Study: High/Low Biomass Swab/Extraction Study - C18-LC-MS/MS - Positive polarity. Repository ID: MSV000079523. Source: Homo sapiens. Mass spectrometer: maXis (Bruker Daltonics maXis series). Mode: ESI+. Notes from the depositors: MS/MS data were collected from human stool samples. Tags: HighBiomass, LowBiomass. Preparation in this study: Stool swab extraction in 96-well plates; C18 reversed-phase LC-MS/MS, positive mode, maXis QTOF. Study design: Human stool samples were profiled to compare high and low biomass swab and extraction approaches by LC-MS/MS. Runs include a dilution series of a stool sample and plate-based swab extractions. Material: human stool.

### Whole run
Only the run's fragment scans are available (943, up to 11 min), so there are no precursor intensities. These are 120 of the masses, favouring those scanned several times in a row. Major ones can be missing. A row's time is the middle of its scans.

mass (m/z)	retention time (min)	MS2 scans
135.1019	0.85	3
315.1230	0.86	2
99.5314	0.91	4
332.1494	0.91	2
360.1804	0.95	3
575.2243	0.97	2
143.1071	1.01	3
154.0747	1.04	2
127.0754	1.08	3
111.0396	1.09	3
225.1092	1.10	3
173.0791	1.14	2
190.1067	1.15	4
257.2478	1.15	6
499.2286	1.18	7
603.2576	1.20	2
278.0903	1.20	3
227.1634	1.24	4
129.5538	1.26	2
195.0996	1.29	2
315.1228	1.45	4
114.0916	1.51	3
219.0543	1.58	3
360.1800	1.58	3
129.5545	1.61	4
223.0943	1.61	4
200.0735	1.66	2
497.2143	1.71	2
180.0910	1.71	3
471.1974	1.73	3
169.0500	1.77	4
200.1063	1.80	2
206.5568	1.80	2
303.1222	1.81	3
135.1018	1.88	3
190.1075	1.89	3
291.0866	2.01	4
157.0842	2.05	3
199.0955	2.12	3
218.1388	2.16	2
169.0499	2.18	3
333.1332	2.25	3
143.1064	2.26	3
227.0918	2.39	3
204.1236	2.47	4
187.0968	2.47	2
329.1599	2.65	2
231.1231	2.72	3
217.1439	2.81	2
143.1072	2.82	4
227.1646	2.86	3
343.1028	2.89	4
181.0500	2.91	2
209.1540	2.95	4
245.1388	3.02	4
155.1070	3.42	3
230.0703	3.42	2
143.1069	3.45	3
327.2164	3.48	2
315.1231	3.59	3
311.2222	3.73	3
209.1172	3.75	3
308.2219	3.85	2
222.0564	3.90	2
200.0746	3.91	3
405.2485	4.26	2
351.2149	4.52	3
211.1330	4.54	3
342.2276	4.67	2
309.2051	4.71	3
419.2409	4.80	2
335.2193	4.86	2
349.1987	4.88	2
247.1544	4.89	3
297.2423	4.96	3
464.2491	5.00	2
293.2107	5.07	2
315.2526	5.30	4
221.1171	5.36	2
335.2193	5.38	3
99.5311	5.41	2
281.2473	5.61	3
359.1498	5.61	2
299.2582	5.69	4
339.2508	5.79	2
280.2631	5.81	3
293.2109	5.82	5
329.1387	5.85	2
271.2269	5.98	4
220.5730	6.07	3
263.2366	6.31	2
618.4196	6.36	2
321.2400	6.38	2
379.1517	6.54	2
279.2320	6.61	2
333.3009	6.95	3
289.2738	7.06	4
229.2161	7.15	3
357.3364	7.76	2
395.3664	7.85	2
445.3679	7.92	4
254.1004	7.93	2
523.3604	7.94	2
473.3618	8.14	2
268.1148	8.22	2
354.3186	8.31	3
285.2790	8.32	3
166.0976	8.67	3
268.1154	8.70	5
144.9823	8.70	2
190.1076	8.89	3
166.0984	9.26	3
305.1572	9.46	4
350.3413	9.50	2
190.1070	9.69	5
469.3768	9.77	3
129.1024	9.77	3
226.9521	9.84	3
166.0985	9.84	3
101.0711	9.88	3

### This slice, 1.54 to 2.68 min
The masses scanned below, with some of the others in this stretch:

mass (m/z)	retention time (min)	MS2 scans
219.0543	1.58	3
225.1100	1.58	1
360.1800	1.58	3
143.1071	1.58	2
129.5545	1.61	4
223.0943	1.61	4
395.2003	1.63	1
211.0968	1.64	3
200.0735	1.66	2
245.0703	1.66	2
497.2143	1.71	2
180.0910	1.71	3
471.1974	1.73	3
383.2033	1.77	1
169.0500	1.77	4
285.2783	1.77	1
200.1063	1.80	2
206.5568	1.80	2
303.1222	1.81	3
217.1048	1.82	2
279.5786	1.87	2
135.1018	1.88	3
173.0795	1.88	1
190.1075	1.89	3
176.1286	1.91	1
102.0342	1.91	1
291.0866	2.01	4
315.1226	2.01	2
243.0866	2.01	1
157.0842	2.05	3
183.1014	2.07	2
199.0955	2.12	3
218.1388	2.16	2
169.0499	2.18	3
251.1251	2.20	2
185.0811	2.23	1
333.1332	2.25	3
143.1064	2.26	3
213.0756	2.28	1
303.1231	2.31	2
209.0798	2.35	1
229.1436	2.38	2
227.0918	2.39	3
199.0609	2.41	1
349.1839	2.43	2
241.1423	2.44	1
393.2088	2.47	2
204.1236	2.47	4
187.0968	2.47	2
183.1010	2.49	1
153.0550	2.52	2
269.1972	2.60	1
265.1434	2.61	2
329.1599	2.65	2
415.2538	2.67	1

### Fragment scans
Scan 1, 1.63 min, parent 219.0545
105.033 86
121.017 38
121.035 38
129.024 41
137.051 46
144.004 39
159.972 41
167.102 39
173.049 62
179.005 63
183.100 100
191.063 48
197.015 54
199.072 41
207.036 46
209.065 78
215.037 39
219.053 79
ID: Mass differences fit CH2O2 to 173.049. No formula scored well. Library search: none.

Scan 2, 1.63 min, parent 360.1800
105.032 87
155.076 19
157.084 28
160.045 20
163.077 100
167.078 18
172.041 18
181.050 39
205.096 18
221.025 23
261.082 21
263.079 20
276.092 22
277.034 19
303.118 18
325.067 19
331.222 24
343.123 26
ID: Best ion formula, uncertain: C20H26NO5+. A better scan would help confirm this. Some main peaks are unassigned, so the spectrum may be mixed.

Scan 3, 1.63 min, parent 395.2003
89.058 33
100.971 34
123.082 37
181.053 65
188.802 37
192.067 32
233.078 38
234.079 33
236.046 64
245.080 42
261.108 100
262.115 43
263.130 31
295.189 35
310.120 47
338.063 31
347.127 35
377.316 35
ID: Small ions: 123.082 C8H11O+, 89.058 C4H9O2+. Possible markers: 89.058 (polyethylene glycol unit). No formula scored well. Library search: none.

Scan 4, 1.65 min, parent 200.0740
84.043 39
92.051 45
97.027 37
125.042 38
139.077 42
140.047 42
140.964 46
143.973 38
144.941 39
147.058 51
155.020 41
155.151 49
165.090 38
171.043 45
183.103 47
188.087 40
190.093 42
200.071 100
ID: Best ion formula, uncertain: C9H14NO2S+. A better scan would help confirm this. Some main peaks are unassigned, so the spectrum may be mixed.

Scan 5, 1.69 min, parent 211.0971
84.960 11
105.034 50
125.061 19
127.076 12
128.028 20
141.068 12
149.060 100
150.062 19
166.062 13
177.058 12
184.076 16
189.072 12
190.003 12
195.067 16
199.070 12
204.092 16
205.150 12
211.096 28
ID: Likely formula C11H14O4 ([M+H]+, ion C11H15O4+).

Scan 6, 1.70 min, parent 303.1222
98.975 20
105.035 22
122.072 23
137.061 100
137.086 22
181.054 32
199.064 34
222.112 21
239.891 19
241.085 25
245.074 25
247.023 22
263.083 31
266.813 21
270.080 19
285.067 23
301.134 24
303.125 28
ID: Best ion formula, uncertain: C17H19O5+. A better scan would help confirm this. Some main peaks are unassigned, so the spectrum may be mixed.

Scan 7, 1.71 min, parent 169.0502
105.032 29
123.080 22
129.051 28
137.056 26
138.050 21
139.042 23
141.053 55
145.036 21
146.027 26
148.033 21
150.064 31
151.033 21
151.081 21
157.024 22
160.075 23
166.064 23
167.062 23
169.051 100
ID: Best ion formula, uncertain: C8H9O4+. A better scan would help confirm this. Some main peaks are unassigned, so the spectrum may be mixed.

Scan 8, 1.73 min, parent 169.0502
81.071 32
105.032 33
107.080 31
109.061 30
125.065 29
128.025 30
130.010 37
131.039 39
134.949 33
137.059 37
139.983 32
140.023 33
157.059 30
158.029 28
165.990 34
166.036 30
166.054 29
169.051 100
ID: Best ion formula, uncertain: C8H9O4+. A better scan would help confirm this. Some main peaks are unassigned, so the spectrum may be mixed.

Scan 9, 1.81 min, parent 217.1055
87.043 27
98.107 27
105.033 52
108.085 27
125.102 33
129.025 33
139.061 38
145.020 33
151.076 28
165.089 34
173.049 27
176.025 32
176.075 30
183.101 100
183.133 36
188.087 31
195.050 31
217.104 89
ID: Small ions: 87.043 C4H7O2+. No formula scored well. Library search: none.

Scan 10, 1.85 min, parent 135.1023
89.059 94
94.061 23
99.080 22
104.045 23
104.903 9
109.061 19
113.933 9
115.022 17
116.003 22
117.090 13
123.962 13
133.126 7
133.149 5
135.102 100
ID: Likely formula C6H14O3 ([M+H]+, ion C6H15O3+). (p = 0.71).
Annotated peaks: 89.059 C4H9O2+ (loss of C2H6O) | 99.080 C6H11O+ (loss of 2 H2O) | 117.090 C6H13O2+ (loss of H2O) | 135.102 C6H15O3+ precursor
Candidates for C6H14O3 [M+H]+, with the chance of each: 2-(2-Ethoxyethoxy)ethanol, CCOCCOCCO 0.29 | something else 0.71

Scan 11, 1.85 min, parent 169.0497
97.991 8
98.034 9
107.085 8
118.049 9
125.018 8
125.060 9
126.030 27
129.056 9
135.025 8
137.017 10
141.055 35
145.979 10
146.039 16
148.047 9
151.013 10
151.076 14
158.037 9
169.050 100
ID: Best ion formula, uncertain: C8H9O4+.

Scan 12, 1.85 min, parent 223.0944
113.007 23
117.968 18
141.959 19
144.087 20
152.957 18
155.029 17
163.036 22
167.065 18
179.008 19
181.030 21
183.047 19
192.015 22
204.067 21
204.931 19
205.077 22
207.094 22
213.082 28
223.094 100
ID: Best ion formula, uncertain: C10H16NaO4+. This ion alone may not settle the call. Some main peaks are unassigned, so the spectrum may be mixed.

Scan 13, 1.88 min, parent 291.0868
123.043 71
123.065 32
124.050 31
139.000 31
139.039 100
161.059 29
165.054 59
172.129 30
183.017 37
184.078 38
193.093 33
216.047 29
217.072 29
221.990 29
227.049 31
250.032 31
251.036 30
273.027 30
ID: Best ion formula, uncertain: C15H15O6+. Some main peaks are unassigned, so the spectrum may be mixed.

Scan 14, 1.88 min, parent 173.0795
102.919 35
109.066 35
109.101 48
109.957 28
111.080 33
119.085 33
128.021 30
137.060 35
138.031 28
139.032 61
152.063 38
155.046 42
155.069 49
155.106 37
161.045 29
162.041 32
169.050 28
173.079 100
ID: Best ion formula, uncertain: C8H13O4+. This spectrum alone may not be enough to confirm it. Some main peaks are unassigned, so the spectrum may be mixed.

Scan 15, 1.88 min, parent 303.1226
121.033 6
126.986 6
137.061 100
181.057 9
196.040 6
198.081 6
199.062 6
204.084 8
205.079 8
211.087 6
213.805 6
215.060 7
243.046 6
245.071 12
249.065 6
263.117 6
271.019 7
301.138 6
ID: Best ion formula, uncertain: C17H19O5+. A better scan would help confirm this. (p = 0.78).
Annotated peaks: 137.061 C8H9O2+ | 199.062 C9H11O5+

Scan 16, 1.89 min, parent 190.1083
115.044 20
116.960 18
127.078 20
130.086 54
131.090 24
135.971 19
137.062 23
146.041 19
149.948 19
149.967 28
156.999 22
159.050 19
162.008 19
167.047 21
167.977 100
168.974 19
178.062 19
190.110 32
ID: Best ion formula, uncertain: C8H16NO4+. A better scan would help confirm this. Some main peaks are unassigned, so the spectrum may be mixed.

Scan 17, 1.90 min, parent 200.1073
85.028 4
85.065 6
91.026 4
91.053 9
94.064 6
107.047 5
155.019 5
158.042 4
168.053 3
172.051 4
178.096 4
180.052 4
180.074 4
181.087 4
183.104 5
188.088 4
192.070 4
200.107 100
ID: Best ion formula, uncertain: C13H14NO+.

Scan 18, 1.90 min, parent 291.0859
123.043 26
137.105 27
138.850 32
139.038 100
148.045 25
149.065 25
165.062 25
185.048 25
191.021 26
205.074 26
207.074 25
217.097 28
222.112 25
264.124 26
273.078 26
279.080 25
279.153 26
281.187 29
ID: No formula scored well. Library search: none.

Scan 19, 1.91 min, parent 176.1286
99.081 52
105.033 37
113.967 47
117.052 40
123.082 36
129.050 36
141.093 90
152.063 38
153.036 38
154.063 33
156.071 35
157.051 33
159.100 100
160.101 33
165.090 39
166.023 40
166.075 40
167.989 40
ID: Composition C8H18NO3+; not identified further. Some main peaks are unassigned, so the spectrum may be mixed.

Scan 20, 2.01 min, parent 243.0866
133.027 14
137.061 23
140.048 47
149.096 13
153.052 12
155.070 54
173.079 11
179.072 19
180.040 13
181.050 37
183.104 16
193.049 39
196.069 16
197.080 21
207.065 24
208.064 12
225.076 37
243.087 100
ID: Composition C11H15O6+; not identified further. (p = 0.96).
Annotated peaks: 137.061 C8H9O2+ | 155.070 C8H11O3+ (loss of C3H4O3) | 179.072 C10H11O3+ (loss of CH2O2 + H2O) | 181.050 C9H9O4+ (loss of C2H6O2) | 193.049 C10H9O4+ | 197.080 C10H13O4+ (loss of CH2O2) | 207.065 C11H11O4+ (loss of 2 H2O) | 225.076 C11H13O5+ (loss of H2O) | 243.087 C11H15O6+ precursor
Candidates for C11H14O6 [M+H]+, with the chance of each: 2,3-dihydroxy-1-(4-hydroxy-3,5-dimethoxyphenyl)propan-1-one, COc1cc(C(=O)C(O)CO)cc(OC)c1O 0.20 | COC(=O)C1=COC(O)C2C1C(O)C1OC12C 0.14 | COc1cc(C(=O)C(O)CO)cc(CO)c1O 0.04 | something else 0.62

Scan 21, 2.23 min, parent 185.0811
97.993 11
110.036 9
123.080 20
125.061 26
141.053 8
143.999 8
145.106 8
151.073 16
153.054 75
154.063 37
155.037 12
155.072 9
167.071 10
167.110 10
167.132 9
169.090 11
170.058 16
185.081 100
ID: Composition C9H13O4+; not identified further. (p = 1.00).
Annotated peaks: 123.080 C8H11O+ (loss of CH2O3) | 125.061 C7H9O2+ (loss of C2H4O2) | 141.053 C7H9O3+ (loss of C2H4O) | 153.054 C8H9O3+ (loss of CH4O) | 167.071 C9H11O3+ (loss of H2O) | 185.081 C9H13O4+ precursor
Candidates for C9H12O4 [M+H]+, with the chance of each: 3,4,5-Trimethoxyphenol, COc1cc(O)cc(OC)c1OC 0.17 | ubiquinol-0, COc1c(O)cc(C)c(O)c1OC 0.06 | 2,3,5-trimethoxyphenol, COc1cc(O)c(OC)c(OC)c1 0.04 | something else 0.73

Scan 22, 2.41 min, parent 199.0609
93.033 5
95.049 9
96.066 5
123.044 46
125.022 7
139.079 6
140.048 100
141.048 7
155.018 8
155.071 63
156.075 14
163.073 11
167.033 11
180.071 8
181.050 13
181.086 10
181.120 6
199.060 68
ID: Composition C9H11O5+; not identified further. (p = 1.00).
Annotated peaks: 93.033 C6H5O+ | 95.049 C6H7O+ | 123.044 C7H7O2+ (loss of C2H4O3) | 125.022 C6H5O3+ (loss of C3H6O2) | 155.071 C8H11O3+ (loss of CO2) | 167.033 C8H7O4+ (loss of CH4O) | 181.050 C9H9O4+ (loss of H2O) | 199.060 C9H11O5+ precursor

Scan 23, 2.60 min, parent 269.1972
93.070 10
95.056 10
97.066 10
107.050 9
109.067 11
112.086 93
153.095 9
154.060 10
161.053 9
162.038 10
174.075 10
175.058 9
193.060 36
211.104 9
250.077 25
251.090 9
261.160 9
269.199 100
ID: Small ions: 93.070 C7H9+. No formula scored well. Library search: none.

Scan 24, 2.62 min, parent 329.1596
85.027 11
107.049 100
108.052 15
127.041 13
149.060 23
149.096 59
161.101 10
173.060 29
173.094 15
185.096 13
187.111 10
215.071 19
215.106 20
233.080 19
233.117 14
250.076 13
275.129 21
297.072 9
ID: Likely formula C16H24O7 ([M+H]+, ion C16H25O7+). (p = 0.94).
Annotated peaks: 85.027 C4H5O2+ | 107.049 C7H7O+ | 149.060 C9H9O2+ | 149.096 C10H13O+ | 173.060 C11H9O2+ | 185.096 C13H13O+ | 187.111 C13H15O+ | 215.071 C13H11O3+ | 215.106 C14H15O2+ | 233.080 C13H13O4+ | 233.117 C14H17O3+ | 275.129 C16H19O4+ (loss of 3 H2O)
Candidates for C16H24O7 [M+H]+, with the chance of each: Rhododendrin, CC(CCc1ccc(O)cc1)OC1OC(CO)C(O)C(O)C1O 0.47 | CC(O)CCc1ccc(OC2OC(CO)C(O)C(O)C2O)cc1 0.10 | something else 0.43

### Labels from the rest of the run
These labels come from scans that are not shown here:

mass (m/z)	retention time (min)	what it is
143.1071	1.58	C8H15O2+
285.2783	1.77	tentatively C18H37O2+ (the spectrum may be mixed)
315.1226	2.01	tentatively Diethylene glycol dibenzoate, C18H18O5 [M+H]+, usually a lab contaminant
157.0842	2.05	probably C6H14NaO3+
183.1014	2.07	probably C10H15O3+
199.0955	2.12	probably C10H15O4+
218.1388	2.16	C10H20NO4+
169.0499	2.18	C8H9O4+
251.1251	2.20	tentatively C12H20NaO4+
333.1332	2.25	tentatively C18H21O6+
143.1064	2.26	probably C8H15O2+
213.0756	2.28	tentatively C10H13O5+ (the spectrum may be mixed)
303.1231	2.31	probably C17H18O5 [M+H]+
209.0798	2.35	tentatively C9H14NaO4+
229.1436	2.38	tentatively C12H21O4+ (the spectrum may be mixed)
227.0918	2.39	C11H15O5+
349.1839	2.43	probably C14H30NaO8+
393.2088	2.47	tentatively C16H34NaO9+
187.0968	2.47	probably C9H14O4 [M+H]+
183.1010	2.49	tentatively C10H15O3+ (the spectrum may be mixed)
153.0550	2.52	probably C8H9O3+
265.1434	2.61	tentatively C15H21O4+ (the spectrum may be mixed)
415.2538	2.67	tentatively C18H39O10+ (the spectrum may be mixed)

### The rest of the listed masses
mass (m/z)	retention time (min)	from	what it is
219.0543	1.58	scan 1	unknown
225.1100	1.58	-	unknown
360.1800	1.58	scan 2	tentatively C20H26NO5+ (the spectrum may be mixed)
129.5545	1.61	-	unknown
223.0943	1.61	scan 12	tentatively C10H16NaO4+ (the spectrum may be mixed)
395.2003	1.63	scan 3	unknown
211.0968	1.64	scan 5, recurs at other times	probably C11H14O4 [M+H]+ (perhaps background, or a peak's tail)
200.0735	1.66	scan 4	tentatively C9H14NO2S+ (the spectrum may be mixed)
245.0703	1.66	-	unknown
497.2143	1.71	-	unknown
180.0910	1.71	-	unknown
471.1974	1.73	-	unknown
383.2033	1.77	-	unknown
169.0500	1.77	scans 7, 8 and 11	tentatively C8H9O4+ (the spectrum may be mixed)
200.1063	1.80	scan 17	tentatively C13H14NO+
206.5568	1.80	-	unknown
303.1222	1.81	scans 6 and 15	tentatively C17H19O5+ (the spectrum may be mixed)
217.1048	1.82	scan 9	unknown
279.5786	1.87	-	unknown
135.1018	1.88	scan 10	probably C6H14O3 [M+H]+
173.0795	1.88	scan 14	tentatively C8H13O4+ (the spectrum may be mixed)
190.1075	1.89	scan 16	tentatively C8H16NO4+ (the spectrum may be mixed)
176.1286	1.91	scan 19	probably C8H18NO3+ (the spectrum may be mixed)
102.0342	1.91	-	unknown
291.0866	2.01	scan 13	tentatively C15H15O6+ (the spectrum may be mixed)
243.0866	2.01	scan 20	C11H15O6+
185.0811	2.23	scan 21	C9H13O4+
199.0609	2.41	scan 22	C9H11O5+
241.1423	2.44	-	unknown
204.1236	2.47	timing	probably [M+NH4]+ of the molecule that gives 187.0968 (C9H14O4)
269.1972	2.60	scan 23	unknown
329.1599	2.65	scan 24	probably C16H24O7 [M+H]+

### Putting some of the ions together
- At 2.47 min, 2 masses probably come from one molecule, C9H14O4: 187.0968 [M+H]+ and 204.1236 [M+NH4]+.